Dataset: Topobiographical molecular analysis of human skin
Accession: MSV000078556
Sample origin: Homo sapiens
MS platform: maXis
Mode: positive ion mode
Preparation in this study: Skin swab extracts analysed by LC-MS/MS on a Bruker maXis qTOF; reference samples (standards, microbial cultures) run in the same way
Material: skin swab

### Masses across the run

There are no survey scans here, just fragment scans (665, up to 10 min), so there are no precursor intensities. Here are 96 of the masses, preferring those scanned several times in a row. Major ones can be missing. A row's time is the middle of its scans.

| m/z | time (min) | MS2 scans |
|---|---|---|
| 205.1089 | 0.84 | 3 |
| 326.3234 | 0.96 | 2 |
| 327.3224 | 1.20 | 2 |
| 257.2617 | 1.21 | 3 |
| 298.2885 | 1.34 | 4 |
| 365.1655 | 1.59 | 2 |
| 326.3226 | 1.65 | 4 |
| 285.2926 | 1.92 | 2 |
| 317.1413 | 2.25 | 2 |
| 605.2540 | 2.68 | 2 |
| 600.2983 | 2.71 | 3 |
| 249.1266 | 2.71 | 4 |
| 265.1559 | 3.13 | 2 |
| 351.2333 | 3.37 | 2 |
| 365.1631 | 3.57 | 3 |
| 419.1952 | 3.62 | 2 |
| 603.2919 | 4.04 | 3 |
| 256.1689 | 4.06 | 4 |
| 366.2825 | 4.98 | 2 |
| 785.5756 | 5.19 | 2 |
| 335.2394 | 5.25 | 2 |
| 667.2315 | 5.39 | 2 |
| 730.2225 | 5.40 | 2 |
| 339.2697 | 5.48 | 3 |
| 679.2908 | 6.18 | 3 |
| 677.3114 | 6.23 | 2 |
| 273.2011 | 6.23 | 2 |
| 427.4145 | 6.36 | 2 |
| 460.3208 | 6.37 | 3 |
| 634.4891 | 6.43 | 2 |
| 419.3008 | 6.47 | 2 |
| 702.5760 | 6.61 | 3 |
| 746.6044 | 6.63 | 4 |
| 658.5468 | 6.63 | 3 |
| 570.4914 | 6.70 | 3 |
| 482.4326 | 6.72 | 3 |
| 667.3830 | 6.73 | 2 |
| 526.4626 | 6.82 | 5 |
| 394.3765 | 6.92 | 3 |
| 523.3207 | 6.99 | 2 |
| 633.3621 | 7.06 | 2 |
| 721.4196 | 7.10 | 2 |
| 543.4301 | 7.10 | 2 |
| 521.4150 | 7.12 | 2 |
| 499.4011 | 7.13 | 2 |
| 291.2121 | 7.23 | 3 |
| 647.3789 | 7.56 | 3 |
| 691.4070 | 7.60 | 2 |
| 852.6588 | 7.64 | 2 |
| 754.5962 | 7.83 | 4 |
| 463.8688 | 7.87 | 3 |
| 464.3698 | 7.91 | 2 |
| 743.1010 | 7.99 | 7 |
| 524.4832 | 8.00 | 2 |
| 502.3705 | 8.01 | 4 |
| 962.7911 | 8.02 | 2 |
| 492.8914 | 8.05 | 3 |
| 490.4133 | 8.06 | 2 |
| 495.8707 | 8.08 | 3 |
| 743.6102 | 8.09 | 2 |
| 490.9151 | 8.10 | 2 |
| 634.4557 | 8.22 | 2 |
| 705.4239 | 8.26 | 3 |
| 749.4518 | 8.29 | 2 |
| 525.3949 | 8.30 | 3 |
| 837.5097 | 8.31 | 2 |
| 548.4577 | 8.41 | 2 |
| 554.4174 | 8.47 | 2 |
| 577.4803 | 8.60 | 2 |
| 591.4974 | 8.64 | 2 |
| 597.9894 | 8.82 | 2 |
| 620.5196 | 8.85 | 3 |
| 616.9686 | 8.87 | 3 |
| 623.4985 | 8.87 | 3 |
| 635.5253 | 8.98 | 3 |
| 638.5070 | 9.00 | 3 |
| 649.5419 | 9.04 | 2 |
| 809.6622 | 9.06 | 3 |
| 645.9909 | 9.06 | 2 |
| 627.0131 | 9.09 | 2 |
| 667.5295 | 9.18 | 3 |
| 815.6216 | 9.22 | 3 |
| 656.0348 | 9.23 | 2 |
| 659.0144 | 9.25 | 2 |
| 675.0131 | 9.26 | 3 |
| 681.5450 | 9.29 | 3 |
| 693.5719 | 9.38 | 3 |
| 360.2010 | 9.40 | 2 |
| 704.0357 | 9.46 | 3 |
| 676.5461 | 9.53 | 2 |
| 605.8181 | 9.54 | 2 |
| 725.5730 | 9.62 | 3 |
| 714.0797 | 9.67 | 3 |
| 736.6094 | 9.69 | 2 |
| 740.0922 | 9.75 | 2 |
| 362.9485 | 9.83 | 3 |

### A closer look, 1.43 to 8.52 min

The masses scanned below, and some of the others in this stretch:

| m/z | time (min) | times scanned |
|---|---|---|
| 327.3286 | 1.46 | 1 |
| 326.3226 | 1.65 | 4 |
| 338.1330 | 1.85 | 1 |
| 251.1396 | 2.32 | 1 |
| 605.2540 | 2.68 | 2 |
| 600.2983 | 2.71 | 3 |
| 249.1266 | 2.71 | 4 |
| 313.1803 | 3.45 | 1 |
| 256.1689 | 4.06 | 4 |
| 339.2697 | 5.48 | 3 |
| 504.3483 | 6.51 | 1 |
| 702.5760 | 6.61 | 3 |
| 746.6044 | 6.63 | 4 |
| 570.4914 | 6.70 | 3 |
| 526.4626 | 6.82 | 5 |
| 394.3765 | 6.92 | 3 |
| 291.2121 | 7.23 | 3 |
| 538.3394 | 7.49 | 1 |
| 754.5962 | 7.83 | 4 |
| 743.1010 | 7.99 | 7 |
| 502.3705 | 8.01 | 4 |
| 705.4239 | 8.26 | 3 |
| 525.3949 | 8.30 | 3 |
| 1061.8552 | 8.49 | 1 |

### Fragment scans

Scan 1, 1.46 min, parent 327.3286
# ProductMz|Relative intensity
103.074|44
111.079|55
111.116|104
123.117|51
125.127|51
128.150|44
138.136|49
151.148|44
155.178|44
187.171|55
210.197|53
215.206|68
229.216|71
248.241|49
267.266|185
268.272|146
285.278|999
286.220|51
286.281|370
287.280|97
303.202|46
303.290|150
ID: Ion C21H43O2+, likely [M+H]+ of C21H42O2; structure open.
Fragment ions:
  103.074 C5H11O2+
  111.079 C7H11O+
  111.116 C8H15+
  123.117 C9H15+
  151.148 C11H19+
  155.178 C11H23+
  229.216 C14H29O2+ (C7H14 lost)
  267.266 C18H35O+ (C3H8O lost)
  285.278 C18H37O2+ (C3H6 lost)

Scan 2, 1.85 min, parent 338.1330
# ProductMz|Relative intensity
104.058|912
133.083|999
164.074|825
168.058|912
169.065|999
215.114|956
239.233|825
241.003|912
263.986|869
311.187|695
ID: Best ion formula, uncertain: C18H21NNaO4+. Another ion of the same compound would help confirm this.

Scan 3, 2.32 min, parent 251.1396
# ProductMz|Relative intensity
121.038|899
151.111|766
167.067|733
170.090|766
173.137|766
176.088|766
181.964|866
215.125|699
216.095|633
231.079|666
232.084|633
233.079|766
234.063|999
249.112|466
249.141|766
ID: Best ion formula, uncertain: C13H19N2O3+. A better scan would help confirm this.

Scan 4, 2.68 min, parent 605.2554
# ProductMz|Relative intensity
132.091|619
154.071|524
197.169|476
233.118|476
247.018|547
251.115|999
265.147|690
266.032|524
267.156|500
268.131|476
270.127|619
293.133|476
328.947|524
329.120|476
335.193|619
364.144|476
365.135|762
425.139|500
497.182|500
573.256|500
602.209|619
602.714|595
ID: Best ion formula, uncertain: C29H42NaO12+. Another ion of the same compound would help confirm this.
Fragment ions:
  233.118 C14H17O3+
  335.193 C21H28NaO2+
  365.135 C20H22NaO5+

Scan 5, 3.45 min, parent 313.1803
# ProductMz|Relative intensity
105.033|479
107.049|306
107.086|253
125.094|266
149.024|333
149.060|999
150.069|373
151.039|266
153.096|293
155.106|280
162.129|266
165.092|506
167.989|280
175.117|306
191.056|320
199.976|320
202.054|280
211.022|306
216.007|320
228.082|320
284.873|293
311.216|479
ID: Best ion formula, uncertain: C20H25O3+.

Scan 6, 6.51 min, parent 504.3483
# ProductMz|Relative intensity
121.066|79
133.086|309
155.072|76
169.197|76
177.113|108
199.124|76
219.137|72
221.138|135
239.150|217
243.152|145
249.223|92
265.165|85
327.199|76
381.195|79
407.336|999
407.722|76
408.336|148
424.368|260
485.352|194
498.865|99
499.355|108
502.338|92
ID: Best ion formula, uncertain: C24H51NNaO8+. Another ion of the same compound would help confirm this.
Fragment ions:
  133.086 C6H13O3+
  177.113 C8H17O4+
  221.138 C10H21O5+
  265.165 C12H25O6+
  327.199 C14H31O8+
  407.336 C22H47O6+ (C2H4NNaO2 lost)

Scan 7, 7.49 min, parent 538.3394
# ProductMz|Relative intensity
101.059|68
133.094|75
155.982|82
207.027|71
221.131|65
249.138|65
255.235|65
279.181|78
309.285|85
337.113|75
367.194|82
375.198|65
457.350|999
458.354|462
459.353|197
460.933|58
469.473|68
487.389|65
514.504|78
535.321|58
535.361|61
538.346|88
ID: Best ion formula, uncertain: C29H48NO8+. A better scan would help confirm this. Some main peaks are unassigned, so the spectrum may be mixed.

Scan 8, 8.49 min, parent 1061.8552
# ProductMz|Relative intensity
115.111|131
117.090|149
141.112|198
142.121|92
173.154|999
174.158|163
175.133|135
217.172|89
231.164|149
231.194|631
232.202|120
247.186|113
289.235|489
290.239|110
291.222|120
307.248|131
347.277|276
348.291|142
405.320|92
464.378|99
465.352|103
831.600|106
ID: Best ion formula, uncertain: C71H113O6+. Another ion of the same compound would help confirm this.
Fragment ions:
  115.111 C7H15O+
  117.090 C6H13O2+
  173.154 C10H21O2+
  175.133 C9H19O3+
  231.194 C13H27O3+
  289.235 C16H33O4+
  307.248 C16H35O5+
  347.277 C19H39O5+
  405.320 C22H45O6+

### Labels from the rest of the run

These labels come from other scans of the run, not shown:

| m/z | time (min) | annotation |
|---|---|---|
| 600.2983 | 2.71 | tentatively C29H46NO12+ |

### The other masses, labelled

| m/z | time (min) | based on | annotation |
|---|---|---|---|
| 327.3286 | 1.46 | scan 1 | probably C21H42O2 [M+H]+ |
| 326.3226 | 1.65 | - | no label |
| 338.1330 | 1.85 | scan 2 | tentatively C18H21NNaO4+ |
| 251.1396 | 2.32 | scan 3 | tentatively C13H19N2O3+ |
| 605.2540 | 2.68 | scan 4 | tentatively C29H42NaO12+ |
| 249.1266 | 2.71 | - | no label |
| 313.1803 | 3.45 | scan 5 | tentatively C20H25O3+ |
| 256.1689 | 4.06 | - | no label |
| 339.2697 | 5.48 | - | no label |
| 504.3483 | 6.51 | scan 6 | tentatively C24H51NNaO8+ |
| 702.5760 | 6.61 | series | likely a PEG-type polymer or detergent, in a series with steps of C2H4O |
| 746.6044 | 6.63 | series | likely a PEG-type polymer or detergent, in a series with steps of C2H4O |
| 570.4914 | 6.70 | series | likely a PEG-type polymer or detergent, in a series with steps of C2H4O |
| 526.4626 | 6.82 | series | likely a PEG-type polymer or detergent, in a series with steps of C2H4O |
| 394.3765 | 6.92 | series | likely a PEG-type polymer or detergent, in a series with steps of C2H4O |
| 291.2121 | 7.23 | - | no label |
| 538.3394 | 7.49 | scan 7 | tentatively C29H48NO8+ (the spectrum may be mixed) |
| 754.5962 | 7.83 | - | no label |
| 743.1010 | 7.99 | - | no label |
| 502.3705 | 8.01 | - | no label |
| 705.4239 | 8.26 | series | likely a PEG-type polymer or detergent, in a series with steps of C2H4O |
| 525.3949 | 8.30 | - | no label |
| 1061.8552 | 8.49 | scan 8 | tentatively C71H113O6+ |